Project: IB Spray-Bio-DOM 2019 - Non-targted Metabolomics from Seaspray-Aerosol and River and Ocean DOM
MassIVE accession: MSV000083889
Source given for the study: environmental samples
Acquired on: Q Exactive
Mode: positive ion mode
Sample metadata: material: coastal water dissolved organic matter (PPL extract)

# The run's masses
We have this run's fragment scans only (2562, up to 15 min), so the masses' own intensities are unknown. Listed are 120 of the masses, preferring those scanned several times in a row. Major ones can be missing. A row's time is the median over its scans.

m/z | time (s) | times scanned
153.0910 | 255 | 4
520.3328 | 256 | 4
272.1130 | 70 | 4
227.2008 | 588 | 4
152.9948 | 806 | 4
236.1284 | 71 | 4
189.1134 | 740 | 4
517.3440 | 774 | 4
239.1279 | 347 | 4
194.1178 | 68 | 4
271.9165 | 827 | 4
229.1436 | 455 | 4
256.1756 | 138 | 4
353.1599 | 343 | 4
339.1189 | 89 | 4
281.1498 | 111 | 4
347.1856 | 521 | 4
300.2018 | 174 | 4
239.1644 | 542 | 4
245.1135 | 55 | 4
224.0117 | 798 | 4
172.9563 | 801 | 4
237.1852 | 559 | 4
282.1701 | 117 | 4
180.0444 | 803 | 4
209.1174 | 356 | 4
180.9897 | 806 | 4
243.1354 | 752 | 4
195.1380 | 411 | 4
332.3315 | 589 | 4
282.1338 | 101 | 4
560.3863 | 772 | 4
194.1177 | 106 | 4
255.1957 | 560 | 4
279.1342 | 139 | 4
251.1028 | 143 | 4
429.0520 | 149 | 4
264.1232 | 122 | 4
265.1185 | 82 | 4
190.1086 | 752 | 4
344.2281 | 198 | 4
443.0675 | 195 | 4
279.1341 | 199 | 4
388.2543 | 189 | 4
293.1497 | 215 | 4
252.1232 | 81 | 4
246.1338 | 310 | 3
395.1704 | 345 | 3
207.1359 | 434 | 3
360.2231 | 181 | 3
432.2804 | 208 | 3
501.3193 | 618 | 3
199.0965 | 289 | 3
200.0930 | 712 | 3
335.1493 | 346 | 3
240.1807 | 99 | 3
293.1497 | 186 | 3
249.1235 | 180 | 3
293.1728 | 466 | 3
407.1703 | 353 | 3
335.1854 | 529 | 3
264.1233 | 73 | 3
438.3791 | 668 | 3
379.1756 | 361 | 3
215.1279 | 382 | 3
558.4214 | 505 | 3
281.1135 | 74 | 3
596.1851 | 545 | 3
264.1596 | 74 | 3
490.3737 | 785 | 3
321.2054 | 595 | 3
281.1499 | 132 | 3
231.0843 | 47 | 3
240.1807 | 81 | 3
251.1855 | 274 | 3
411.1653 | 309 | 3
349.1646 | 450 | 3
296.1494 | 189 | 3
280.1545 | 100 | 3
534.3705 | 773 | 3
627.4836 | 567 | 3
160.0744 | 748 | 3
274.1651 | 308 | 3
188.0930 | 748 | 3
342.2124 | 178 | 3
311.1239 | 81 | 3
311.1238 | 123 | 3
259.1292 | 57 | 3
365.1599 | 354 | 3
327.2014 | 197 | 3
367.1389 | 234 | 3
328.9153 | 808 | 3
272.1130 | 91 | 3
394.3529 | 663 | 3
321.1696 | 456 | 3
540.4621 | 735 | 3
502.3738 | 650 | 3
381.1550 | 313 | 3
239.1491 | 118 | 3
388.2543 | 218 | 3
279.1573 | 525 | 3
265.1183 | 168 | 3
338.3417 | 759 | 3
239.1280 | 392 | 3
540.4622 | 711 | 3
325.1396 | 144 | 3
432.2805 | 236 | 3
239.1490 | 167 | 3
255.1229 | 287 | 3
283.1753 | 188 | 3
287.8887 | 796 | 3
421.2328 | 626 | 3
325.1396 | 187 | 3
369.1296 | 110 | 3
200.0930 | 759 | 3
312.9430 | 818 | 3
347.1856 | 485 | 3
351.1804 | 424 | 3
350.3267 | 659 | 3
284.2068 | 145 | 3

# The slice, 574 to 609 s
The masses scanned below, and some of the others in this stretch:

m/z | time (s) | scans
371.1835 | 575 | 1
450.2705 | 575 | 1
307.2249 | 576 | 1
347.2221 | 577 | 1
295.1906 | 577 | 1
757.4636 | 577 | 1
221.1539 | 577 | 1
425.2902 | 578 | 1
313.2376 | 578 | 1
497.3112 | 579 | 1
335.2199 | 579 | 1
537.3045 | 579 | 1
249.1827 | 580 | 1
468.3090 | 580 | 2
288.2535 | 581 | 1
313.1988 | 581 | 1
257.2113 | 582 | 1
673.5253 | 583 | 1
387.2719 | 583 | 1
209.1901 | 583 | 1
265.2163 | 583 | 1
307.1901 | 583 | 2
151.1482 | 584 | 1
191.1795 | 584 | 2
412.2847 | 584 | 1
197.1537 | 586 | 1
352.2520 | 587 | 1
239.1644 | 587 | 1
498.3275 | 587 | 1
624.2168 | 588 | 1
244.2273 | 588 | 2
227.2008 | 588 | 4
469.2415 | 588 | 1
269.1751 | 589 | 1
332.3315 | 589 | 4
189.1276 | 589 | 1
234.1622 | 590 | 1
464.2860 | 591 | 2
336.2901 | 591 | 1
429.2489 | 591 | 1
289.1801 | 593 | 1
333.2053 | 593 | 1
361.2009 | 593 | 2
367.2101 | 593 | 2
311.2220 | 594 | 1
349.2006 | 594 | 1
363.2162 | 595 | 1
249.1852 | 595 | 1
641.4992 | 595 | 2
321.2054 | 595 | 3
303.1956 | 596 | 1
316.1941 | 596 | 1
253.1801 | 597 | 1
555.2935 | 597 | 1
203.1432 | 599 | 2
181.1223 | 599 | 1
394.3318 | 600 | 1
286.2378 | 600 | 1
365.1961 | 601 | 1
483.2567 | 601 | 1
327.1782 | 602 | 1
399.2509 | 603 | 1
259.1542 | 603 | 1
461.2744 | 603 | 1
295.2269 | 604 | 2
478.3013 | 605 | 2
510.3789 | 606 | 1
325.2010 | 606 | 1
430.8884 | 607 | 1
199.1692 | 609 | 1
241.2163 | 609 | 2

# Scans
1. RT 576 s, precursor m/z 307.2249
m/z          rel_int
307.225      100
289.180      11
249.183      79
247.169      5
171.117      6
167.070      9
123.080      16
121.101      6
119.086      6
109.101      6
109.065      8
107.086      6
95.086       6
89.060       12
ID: Ion formula probably C17H32NaO3+. A better scan would help confirm this.
Annotated peaks: 307.225 C17H32NaO3+ (precursor) | 249.183 C14H26NaO2+ (loss of C3H6O) | 123.080 C8H11O+ | 121.101 C9H13+ | 119.086 C9H11+ | 109.101 C8H13+ | 109.065 C7H9O+ | 107.086 C8H11+ | 95.086 C7H11+

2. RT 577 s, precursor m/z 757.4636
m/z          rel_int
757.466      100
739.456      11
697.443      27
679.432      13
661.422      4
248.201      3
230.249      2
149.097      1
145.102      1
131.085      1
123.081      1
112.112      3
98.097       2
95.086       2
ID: Likely formula C42H64N2O10 ([M+H]+, ion C42H65N2O10+).
Annotated peaks: 757.466 C42H65N2O10+ (precursor) | 739.456 C42H63N2O9+ (loss of H2O) | 697.443 C40H61N2O8+ (loss of C2H4O2) | 679.432 C40H59N2O7+ (loss of C2H6O3) | 661.422 C40H57N2O6+ | 248.201 C16H26NO+ | 230.249 C14H32NO+ | 149.097 C10H13O+ | 145.102 C11H13+ | 131.085 C10H11+ | 123.081 C8H11O+ | 112.112 C7H14N+ | 98.097 C6H12N+ | 95.086 C7H11+

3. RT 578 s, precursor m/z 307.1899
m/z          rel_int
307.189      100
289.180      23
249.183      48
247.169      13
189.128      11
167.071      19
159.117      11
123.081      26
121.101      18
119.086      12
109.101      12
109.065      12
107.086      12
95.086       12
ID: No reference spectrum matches. No formula scored well. Neutral losses: H2O to 289.180, C2H4O2 to 247.169. Fragments with one fitting formula: 167.071 C9H11O3+, 159.117 C12H15+, 123.081 C8H11O+, 121.101 C9H13+, 119.086 C9H11+, 109.101 C8H13+, 109.065 C7H9O+, 107.086 C8H11+, 95.086 C7H11+.

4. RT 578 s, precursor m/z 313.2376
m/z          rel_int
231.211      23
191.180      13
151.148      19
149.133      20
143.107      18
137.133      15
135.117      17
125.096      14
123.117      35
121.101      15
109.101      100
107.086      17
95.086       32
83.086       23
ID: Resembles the [M+H]+ spectrum of Nephrosteranic acid (CCCCCCCCCCCC1OC(=O)C(C)C1C(=O)O, m/z 299.2217); the precursor differs by +CH2. So [M+H]+ of C18H32O4. The formula is firmer than the structure.
Annotated peaks: 231.211 C17H27+ | 191.180 C14H23+ | 151.148 C11H19+ | 149.133 C11H17+ | 137.133 C10H17+ | 135.117 C10H15+ | 125.096 C8H13O+ | 123.117 C9H15+ | 121.101 C9H13+ | 109.101 C8H13+ | 107.086 C8H11+ | 95.086 C7H11+ | 83.086 C6H11+

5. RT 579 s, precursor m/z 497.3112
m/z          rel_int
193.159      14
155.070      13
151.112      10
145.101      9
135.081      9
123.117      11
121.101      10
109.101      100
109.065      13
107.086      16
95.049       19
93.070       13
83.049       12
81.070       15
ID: Likely formula C27H44O8 ([M+H]+, ion C27H45O8+).
Annotated peaks: 193.159 C13H21O+ | 155.070 C8H11O3+ | 151.112 C10H15O+ | 145.101 C11H13+ | 135.081 C9H11O+ | 123.117 C9H15+ | 121.101 C9H13+ | 109.101 C8H13+ | 109.065 C7H9O+ | 107.086 C8H11+ | 95.049 C6H7O+ | 93.070 C7H9+ | 83.049 C5H7O+ | 81.070 C6H9+

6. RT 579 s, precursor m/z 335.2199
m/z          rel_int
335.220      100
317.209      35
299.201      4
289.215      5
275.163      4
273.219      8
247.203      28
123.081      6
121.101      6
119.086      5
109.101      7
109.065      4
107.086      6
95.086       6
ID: Elutes with scan 4, and the two masses fit one molecule, C18H32O4, as [M+H]+ there and [M+Na]+ here. That would make the ion C18H32NaO4+.
Annotated peaks: 335.220 C18H32NaO4+ (precursor) | 317.209 C18H30NaO3+ (loss of H2O) | 289.215 C17H30NaO2+ (loss of CH2O2) | 273.219 C17H30NaO+ (loss of CH2O3) | 247.203 C15H28NaO+ (loss of C3H4O3) | 123.081 C8H11O+ | 121.101 C9H13+ | 119.086 C9H11+ | 109.101 C8H13+ | 109.065 C7H9O+ | 107.086 C8H11+ | 95.086 C7H11+

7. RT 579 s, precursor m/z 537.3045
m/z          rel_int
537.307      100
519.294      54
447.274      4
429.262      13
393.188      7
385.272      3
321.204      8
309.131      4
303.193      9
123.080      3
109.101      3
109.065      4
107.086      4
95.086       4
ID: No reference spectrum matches. Tentative formulas, best first: C27H46NaO9+ 0.68. The first would be C27H46O9 as [M+Na]+. Under C27H46NaO9+: fragment formulas: 519.294 C27H44NaO8+, 447.274 C26H39O6+, 429.262 C24H38NaO5+, 393.188 C19H30NaO7+, 385.272 C23H38NaO3+, 321.204 C17H30NaO4+, 309.131 C14H22NaO6+, 303.193 C17H28NaO3+, 123.080 C8H11O+, 109.101 C8H13+, 109.065 C7H9O+, 107.086 C8H11+, 95.086 C7H11+. Neutral losses: H2O to 519.294.

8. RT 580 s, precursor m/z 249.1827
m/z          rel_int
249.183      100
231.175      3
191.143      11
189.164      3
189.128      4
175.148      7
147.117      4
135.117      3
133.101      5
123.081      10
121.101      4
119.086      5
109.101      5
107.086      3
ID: Ion formula probably C14H26NaO2+. A better scan would help confirm this.
Annotated peaks: 249.183 C14H26NaO2+ (precursor) | 189.164 C14H21+ | 175.148 C13H19+ | 147.117 C11H15+ | 135.117 C10H15+ | 133.101 C10H13+ | 123.081 C8H11O+ | 121.101 C9H13+ | 119.086 C9H11+ | 109.101 C8H13+ | 107.086 C8H11+

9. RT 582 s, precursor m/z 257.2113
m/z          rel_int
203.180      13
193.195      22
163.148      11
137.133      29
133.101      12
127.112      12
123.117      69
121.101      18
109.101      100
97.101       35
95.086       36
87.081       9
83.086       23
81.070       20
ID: Likely formula C15H28O3 ([M+H]+, ion C15H29O3+).
Annotated peaks: 203.180 C15H23+ (loss of 3 H2O) | 193.195 C14H25+ (loss of CH2O2 + H2O) | 163.148 C12H19+ | 137.133 C10H17+ | 133.101 C10H13+ | 127.112 C8H15O+ | 123.117 C9H15+ | 121.101 C9H13+ | 109.101 C8H13+ | 97.101 C7H13+ | 95.086 C7H11+ | 87.081 C5H11O+ | 83.086 C6H11+ | 81.070 C6H9+

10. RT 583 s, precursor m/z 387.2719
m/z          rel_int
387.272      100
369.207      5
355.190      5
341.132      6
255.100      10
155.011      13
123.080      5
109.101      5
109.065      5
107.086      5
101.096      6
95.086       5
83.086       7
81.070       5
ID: Likely formula C19H40O6 ([M+Na]+, ion C19H40NaO6+). This ion alone may not settle the call.
Annotated peaks: 387.272 C19H40NaO6+ (precursor) | 123.080 C8H11O+ | 109.101 C8H13+ | 109.065 C7H9O+ | 107.086 C8H11+ | 101.096 C6H13O+ | 95.086 C7H11+ | 83.086 C6H11+ | 81.070 C6H9+

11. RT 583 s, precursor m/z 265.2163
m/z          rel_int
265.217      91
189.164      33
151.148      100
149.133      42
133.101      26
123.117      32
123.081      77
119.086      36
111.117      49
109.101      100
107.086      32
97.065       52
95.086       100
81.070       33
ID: The ion is C17H29O2+.
Annotated peaks: 265.217 C17H29O2+ (precursor) | 189.164 C14H21+ (loss of C3H8O2) | 151.148 C11H19+ | 149.133 C11H17+ | 133.101 C10H13+ | 123.117 C9H15+ | 123.081 C8H11O+ | 119.086 C9H11+ | 111.117 C8H15+ | 109.101 C8H13+ | 107.086 C8H11+ | 97.065 C6H9O+ | 95.086 C7H11+ | 81.070 C6H9+

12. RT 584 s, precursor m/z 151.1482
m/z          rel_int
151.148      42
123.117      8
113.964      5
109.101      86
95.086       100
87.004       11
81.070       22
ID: The ion is C11H19+.
Annotated peaks: 151.148 C11H19+ (precursor) | 123.117 C9H15+ (loss of C2H4) | 109.101 C8H13+ (loss of C3H6) | 95.086 C7H11+ (loss of C4H8) | 81.070 C6H9+ (loss of C5H10)

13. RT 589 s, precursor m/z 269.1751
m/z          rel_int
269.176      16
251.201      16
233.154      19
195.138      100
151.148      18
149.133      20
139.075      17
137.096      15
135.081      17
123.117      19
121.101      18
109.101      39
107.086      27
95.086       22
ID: Likely formula C15H24O4 ([M+H]+, ion C15H25O4+).
Annotated peaks: 269.176 C15H25O4+ (precursor) | 233.154 C15H21O2+ (loss of 2 H2O) | 195.138 C12H19O2+ (loss of C3H6O2) | 151.148 C11H19+ | 149.133 C11H17+ | 139.075 C8H11O2+ | 137.096 C9H13O+ | 135.081 C9H11O+ | 123.117 C9H15+ | 121.101 C9H13+ | 109.101 C8H13+ | 107.086 C8H11+ | 95.086 C7H11+

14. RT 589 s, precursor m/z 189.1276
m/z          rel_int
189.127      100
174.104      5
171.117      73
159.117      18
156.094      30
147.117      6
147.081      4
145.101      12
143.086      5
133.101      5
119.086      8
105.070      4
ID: The ion is C13H17O+.
Annotated peaks: 189.127 C13H17O+ (precursor) | 171.117 C13H15+ (loss of H2O) | 159.117 C12H15+ (loss of CH2O) | 156.094 C12H12+• | 147.117 C11H15+ (loss of C2H2O) | 147.081 C10H11O+ (loss of C3H6) | 145.101 C11H13+ (loss of C2H4O) | 143.086 C11H11+ (loss of C2H6O) | 133.101 C10H13+ (loss of C3H4O) | 119.086 C9H11+ (loss of C4H6O) | 105.070 C8H9+ (loss of C5H8O)

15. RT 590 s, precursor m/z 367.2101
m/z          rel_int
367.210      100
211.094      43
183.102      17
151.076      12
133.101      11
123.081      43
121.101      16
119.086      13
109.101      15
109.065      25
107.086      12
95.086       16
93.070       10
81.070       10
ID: The ion is C20H31O6+. This ion alone may not settle the call.
Annotated peaks: 367.210 C20H31O6+ (precursor) | 183.102 C10H15O3+ | 151.076 C9H11O2+ | 133.101 C10H13+ | 123.081 C8H11O+ | 121.101 C9H13+ | 119.086 C9H11+ | 109.101 C8H13+ | 109.065 C7H9O+ | 107.086 C8H11+ | 95.086 C7H11+ | 93.070 C7H9+ | 81.070 C6H9+

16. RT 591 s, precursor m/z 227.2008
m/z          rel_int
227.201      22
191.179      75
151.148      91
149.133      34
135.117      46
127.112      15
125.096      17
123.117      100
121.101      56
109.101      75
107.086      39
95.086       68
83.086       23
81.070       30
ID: The ion is C14H27O2+.
Annotated peaks: 227.201 C14H27O2+ (precursor) | 191.179 C14H23+ (loss of 2 H2O) | 151.148 C11H19+ (loss of C3H8O2) | 149.133 C11H17+ | 127.112 C8H15O+ | 125.096 C8H13O+ | 123.117 C9H15+ | 121.101 C9H13+ | 109.101 C8H13+ | 107.086 C8H11+ | 95.086 C7H11+ | 83.086 C6H11+ | 81.070 C6H9+

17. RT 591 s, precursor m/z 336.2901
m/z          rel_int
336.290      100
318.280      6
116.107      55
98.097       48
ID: Likely formula C21H37NO2 ([M+H]+, ion C21H38NO2+).
Annotated peaks: 336.290 C21H38NO2+ (precursor) | 318.280 C21H36NO+ (loss of H2O) | 116.107 C6H14NO+ | 98.097 C6H12N+

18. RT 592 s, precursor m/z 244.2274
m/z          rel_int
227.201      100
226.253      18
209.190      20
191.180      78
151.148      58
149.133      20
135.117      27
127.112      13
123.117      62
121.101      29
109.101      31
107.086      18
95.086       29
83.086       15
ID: The ion is C14H30NO2+.
Annotated peaks: 227.201 C14H27O2+ (loss of NH3) | 209.190 C14H25O+ (loss of H2O + NH3) | 191.180 C14H23+ (loss of 2 H2O + NH3) | 151.148 C11H19+ | 149.133 C11H17+ | 127.112 C8H15O+ | 123.117 C9H15+ | 121.101 C9H13+ | 109.101 C8H13+ | 107.086 C8H11+ | 95.086 C7H11+ | 83.086 C6H11+

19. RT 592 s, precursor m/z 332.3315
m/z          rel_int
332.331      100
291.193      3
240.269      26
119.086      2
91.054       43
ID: [M]+ of C23H42N: Benzyl-dimethyl-tetradecylammonium, CCCCCCCCCCCCCC[N+](C)(C)Cc1ccccc1, or an isomer much like it.
Annotated peaks: 332.331 C23H42N+ (precursor) | 240.269 C16H34N+ (loss of C7H8) | 119.086 C9H11+ | 91.054 C7H7+

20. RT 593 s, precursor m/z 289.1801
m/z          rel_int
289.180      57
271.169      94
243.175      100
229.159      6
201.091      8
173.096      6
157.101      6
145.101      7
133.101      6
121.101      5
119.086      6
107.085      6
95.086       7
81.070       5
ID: The ion is C18H25O3+.
Annotated peaks: 289.180 C18H25O3+ (precursor) | 271.169 C18H23O2+ (loss of H2O) | 243.175 C17H23O+ (loss of CH2O2) | 229.159 C16H21O+ (loss of C2H4O2) | 201.091 C13H13O2+ (loss of C5H12O) | 173.096 C12H13O+ | 157.101 C12H13+ | 145.101 C11H13+ | 133.101 C10H13+ | 121.101 C9H13+ | 119.086 C9H11+ | 107.085 C8H11+ | 95.086 C7H11+ | 81.070 C6H9+

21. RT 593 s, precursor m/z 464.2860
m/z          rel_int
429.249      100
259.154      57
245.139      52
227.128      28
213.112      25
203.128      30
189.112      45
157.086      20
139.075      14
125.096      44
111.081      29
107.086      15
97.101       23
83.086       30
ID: Likely formula C22H38O9 ([M+NH4]+, ion C22H42NO9+).
Ranked candidates for C22H38O9 [M+NH4]+: COC(=O)CCCCCCCC(=O)OCC(O)COC(=O)CCCCCCCC(=O)O (in silico) 0.05 | COC(=O)CCCCCCCC(=O)OC(CO)COC(=O)CCCCCCCC(=O)O (in silico) 0.04 | COC(=O)CCCCCCCC(=O)OCC(CO)OC(=O)CCCCCCCC(=O)O (in silico) 0.04 | other 0.87
Annotated peaks: 429.249 C22H37O8+ (loss of H2O + NH3) | 259.154 C13H23O5+ | 245.139 C12H21O5+ | 227.128 C12H19O4+ | 213.112 C11H17O4+ | 203.128 C10H19O4+ | 189.112 C9H17O4+ | 157.086 C8H13O3+ | 139.075 C8H11O2+ | 125.096 C8H13O+ | 111.081 C7H11O+ | 107.086 C8H11+ | 97.101 C7H13+ | 83.086 C6H11+

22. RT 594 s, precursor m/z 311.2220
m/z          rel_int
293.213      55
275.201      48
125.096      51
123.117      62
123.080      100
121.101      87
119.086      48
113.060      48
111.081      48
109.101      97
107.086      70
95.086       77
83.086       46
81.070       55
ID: The ion is C18H31O4+.
Annotated peaks: 275.201 C18H27O2+ (loss of 2 H2O) | 125.096 C8H13O+ | 123.117 C9H15+ | 123.080 C8H11O+ | 121.101 C9H13+ | 119.086 C9H11+ | 113.060 C6H9O2+ | 111.081 C7H11O+ | 109.101 C8H13+ | 107.086 C8H11+ | 95.086 C7H11+ | 83.086 C6H11+ | 81.070 C6H9+

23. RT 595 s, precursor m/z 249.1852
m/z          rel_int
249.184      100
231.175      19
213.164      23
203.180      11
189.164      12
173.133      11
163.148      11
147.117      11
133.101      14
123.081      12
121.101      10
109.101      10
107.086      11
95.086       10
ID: The ion is C16H25O2+.
Annotated peaks: 249.184 C16H25O2+ (precursor) | 231.175 C16H23O+ (loss of H2O) | 213.164 C16H21+ (loss of 2 H2O) | 203.180 C15H23+ (loss of CH2O2) | 189.164 C14H21+ (loss of C2H4O2) | 173.133 C13H17+ (loss of C3H8O2) | 163.148 C12H19+ (loss of C4H6O2) | 147.117 C11H15+ | 133.101 C10H13+ | 123.081 C8H11O+ | 121.101 C9H13+ | 109.101 C8H13+ | 107.086 C8H11+ | 95.086 C7H11+

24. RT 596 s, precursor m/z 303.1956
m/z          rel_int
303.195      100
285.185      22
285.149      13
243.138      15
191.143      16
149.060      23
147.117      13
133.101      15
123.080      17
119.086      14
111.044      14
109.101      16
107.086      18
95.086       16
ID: The ion is C19H27O3+.
Annotated peaks: 303.195 C19H27O3+ (precursor) | 285.185 C19H25O2+ (loss of H2O) | 243.138 C16H19O2+ (loss of C3H8O) | 191.143 C13H19O+ | 149.060 C9H9O2+ | 147.117 C11H15+ | 133.101 C10H13+ | 123.080 C8H11O+ | 119.086 C9H11+ | 111.044 C6H7O2+ | 109.101 C8H13+ | 107.086 C8H11+ | 95.086 C7H11+

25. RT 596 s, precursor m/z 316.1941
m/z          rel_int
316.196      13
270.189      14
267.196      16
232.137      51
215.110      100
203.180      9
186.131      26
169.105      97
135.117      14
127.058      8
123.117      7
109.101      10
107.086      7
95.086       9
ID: Likely formula C16H29NO3S ([M+H]+, ion C16H30NO3S+).
Annotated peaks: 316.196 C16H30NO3S+ (precursor) | 270.189 C15H28NOS+ (loss of CH2O2) | 267.196 C16H27O3+ (loss of H3NS) | 232.137 C11H22NO2S+ (loss of C5H8O) | 215.110 C11H19O2S+ | 203.180 C15H23+ | 186.131 C10H20NS+ | 169.105 C10H17S+ | 135.117 C10H15+ | 127.058 C7H11S+ | 123.117 C9H15+ | 109.101 C8H13+ | 107.086 C8H11+ | 95.086 C7H11+

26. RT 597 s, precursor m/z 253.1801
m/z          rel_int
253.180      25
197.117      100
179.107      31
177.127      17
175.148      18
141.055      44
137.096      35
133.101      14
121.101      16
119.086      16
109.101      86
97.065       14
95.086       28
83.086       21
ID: Likely formula C15H24O3 ([M+H]+, ion C15H25O3+).
Annotated peaks: 253.180 C15H25O3+ (precursor) | 197.117 C11H17O3+ (loss of C4H8) | 179.107 C11H15O2+ (loss of C4H10O) | 177.127 C12H17O+ (loss of C3H8O2) | 175.148 C13H19+ (loss of C2H6O3) | 141.055 C7H9O3+ | 137.096 C9H13O+ | 133.101 C10H13+ | 121.101 C9H13+ | 119.086 C9H11+ | 109.101 C8H13+ | 97.065 C6H9O+ | 95.086 C7H11+ | 83.086 C6H11+

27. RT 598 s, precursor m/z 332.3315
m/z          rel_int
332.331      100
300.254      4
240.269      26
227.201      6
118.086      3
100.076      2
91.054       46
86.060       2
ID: [M]+ of C23H42N: Benzyl-dimethyl-tetradecylammonium, CCCCCCCCCCCCCC[N+](C)(C)Cc1ccccc1, or an isomer much like it.
Annotated peaks: 332.331 C23H42N+ (precursor) | 240.269 C16H34N+ (loss of C7H8) | 91.054 C7H7+

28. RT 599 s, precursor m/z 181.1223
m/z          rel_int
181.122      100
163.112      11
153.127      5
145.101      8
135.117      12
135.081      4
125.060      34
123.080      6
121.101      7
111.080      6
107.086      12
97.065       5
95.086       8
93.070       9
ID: Likely formula C11H16O2 ([M+H]+, ion C11H17O2+).
Annotated peaks: 181.122 C11H17O2+ (precursor) | 163.112 C11H15O+ (loss of H2O) | 153.127 C10H17O+ (loss of CO) | 145.101 C11H13+ (loss of 2 H2O) | 135.117 C10H15+ (loss of CH2O2) | 135.081 C9H11O+ (loss of C2H6O) | 125.060 C7H9O2+ (loss of C4H8) | 123.080 C8H11O+ (loss of C3H6O) | 121.101 C9H13+ (loss of C2H4O2) | 111.080 C7H11O+ (loss of C4H6O) | 107.086 C8H11+ (loss of C3H6O2) | 97.065 C6H9O+ (loss of C5H8O) | 95.086 C7H11+ (loss of C4H6O2) | 93.070 C7H9+ (loss of C4H8O2)

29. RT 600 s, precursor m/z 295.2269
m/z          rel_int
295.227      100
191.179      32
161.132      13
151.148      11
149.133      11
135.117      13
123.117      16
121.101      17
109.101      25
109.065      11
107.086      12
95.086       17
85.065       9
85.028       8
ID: The ion is C18H31O3+.
Annotated peaks: 295.227 C18H31O3+ (precursor) | 191.179 C14H23+ | 161.132 C12H17+ | 151.148 C11H19+ | 149.133 C11H17+ | 135.117 C10H15+ | 123.117 C9H15+ | 121.101 C9H13+ | 109.101 C8H13+ | 109.065 C7H9O+ | 107.086 C8H11+ | 95.086 C7H11+ | 85.065 C5H9O+ | 85.028 C4H5O2+

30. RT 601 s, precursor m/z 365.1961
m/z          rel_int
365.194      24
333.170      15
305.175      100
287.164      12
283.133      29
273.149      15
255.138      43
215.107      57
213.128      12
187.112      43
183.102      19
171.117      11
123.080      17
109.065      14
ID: The ion is C20H29O6+.
Annotated peaks: 365.194 C20H29O6+ (precursor) | 333.170 C19H25O5+ (loss of CH4O) | 305.175 C18H25O4+ (loss of C2H4O2) | 287.164 C18H23O3+ (loss of C2H6O3) | 283.133 C18H19O3+ | 273.149 C17H21O3+ (loss of C3H8O3) | 255.138 C17H19O2+ | 215.107 C14H15O2+ | 213.128 C15H17O+ | 187.112 C13H15O+ | 183.102 C10H15O3+ | 171.117 C13H15+ | 123.080 C8H11O+ | 109.065 C7H9O+

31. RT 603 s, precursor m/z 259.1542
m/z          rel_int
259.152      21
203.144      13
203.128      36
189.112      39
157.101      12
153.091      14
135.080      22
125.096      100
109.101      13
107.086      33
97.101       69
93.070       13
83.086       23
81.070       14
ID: The ion is C13H23O5+.
Annotated peaks: 259.152 C13H23O5+ (precursor) | 203.128 C10H19O4+ (loss of C3H4O) | 189.112 C9H17O4+ (loss of C4H6O) | 157.101 C12H13+ | 153.091 C9H13O2+ | 135.080 C9H11O+ | 125.096 C8H13O+ | 109.101 C8H13+ | 107.086 C8H11+ | 97.101 C7H13+ | 93.070 C7H9+ | 83.086 C6H11+ | 81.070 C6H9+

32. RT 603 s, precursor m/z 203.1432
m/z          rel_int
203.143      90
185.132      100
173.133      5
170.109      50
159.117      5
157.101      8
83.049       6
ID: The ion is C14H19O+.
Annotated peaks: 203.143 C14H19O+ (precursor) | 185.132 C14H17+ (loss of H2O) | 173.133 C13H17+ (loss of CH2O) | 170.109 C13H14+• | 159.117 C12H15+ (loss of C2H4O) | 157.101 C12H13+ (loss of C2H6O) | 83.049 C5H7O+

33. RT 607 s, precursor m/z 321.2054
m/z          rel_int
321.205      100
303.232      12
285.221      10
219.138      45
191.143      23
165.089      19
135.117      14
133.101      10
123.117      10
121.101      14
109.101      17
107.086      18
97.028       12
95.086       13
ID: The ion is C19H29O4+.
Annotated peaks: 321.205 C19H29O4+ (precursor) | 219.138 C14H19O2+ | 191.143 C13H19O+ | 135.117 C10H15+ | 133.101 C10H13+ | 123.117 C9H15+ | 121.101 C9H13+ | 109.101 C8H13+ | 107.086 C8H11+ | 97.028 C5H5O2+ | 95.086 C7H11+

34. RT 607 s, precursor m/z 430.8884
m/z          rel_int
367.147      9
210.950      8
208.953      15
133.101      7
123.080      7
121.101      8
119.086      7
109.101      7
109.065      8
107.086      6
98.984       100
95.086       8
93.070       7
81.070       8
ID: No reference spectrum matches. No formula scored well. Fragments with one fitting formula: 133.101 C10H13+, 123.080 C8H11O+, 121.101 C9H13+, 119.086 C9H11+, 109.101 C8H13+, 109.065 C7H9O+, 107.086 C8H11+, 95.086 C7H11+, 93.070 C7H9+, 81.070 C6H9+.

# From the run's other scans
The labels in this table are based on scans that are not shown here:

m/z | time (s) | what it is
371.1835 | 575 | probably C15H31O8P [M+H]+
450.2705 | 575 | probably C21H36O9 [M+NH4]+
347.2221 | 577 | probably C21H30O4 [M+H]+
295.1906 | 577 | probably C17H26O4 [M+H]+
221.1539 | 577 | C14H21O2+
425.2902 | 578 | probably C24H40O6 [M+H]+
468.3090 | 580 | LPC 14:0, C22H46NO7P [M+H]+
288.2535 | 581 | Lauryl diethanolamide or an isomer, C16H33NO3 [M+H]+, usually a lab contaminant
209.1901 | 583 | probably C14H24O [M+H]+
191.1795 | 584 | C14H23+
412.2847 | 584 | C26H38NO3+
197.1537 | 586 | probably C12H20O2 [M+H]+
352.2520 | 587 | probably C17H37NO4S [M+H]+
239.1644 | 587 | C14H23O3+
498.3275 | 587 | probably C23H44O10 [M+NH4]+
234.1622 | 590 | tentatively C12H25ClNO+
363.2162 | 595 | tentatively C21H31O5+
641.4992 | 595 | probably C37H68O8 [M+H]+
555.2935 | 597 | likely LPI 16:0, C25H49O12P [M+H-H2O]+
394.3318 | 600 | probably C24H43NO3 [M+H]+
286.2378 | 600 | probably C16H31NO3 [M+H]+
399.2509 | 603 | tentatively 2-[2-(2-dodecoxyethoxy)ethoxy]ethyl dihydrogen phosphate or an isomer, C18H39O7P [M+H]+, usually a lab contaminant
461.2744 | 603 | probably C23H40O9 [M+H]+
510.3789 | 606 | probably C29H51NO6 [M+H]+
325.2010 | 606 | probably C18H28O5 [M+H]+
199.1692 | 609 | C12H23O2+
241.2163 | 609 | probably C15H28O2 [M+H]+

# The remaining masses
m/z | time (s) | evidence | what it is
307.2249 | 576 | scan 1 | tentatively C17H32NaO3+
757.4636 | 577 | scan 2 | probably C42H64N2O10 [M+H]+
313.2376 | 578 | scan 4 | probably C18H32O4 [M+H]+
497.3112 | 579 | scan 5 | probably C27H44O8 [M+H]+
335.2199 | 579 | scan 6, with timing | probably [M+Na]+ of the molecule that gives 313.2376 (C18H32O4)
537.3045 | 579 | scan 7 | not assigned
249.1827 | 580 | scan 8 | tentatively C14H26NaO2+
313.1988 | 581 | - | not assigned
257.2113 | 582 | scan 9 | probably C15H28O3 [M+H]+
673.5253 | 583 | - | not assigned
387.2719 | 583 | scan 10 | probably C19H40O6 [M+Na]+
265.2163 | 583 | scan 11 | C17H29O2+
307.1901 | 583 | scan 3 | not assigned
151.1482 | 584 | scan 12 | C11H19+
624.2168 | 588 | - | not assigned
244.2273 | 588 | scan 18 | C14H30NO2+
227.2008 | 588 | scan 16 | C14H27O2+
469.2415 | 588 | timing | probably [M+Na]+ of the molecule that gives 464.2860 (C22H38O9)
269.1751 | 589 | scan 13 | probably C15H24O4 [M+H]+
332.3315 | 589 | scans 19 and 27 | Benzyl-dimethyl-tetradecylammonium or an isomer, C23H42N [M]+, usually a lab contaminant
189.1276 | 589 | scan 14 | C13H17O+
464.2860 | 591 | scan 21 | probably C22H38O9 [M+NH4]+
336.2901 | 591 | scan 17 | probably C21H37NO2 [M+H]+
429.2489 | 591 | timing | probably [M+H-H2O]+ of the molecule that gives 464.2860 (C22H38O9)
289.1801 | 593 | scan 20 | C18H25O3+
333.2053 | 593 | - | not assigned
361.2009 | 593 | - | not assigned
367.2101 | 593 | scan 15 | probably C20H31O6+
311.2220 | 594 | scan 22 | C18H31O4+
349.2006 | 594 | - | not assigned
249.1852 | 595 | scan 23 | C16H25O2+
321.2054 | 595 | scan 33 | C19H29O4+
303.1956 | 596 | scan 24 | C19H27O3+
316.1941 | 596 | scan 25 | probably C16H29NO3S [M+H]+
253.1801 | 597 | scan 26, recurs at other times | probably C15H24O3 [M+H]+ (perhaps background, or a peak's tail)
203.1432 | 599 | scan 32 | C14H19O+
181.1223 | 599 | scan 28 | probably C11H16O2 [M+H]+
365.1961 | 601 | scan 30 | C20H29O6+
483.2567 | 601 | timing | probably [M+Na]+ of the molecule that gives 461.2744 (C23H40O9)
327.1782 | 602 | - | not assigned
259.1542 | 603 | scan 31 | C13H23O5+
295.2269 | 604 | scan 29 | C18H31O3+
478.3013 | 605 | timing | probably [M+NH4]+ of the molecule that gives 461.2744 (C23H40O9)
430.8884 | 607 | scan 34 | not assigned

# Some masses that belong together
- At 578 s, 2 masses probably come from one molecule, C18H32O4: 313.2376 [M+H]+ and 335.2199 [M+Na]+.
- At 591 s, 3 masses probably come from one molecule, C22H38O9: 464.2860 [M+NH4]+, 469.2415 [M+Na]+ and 429.2489 [M+H-H2O]+.
- At 603 s, 3 masses probably come from one molecule, C23H40O9: 461.2744 [M+H]+, 483.2567 [M+Na]+ and 478.3013 [M+NH4]+.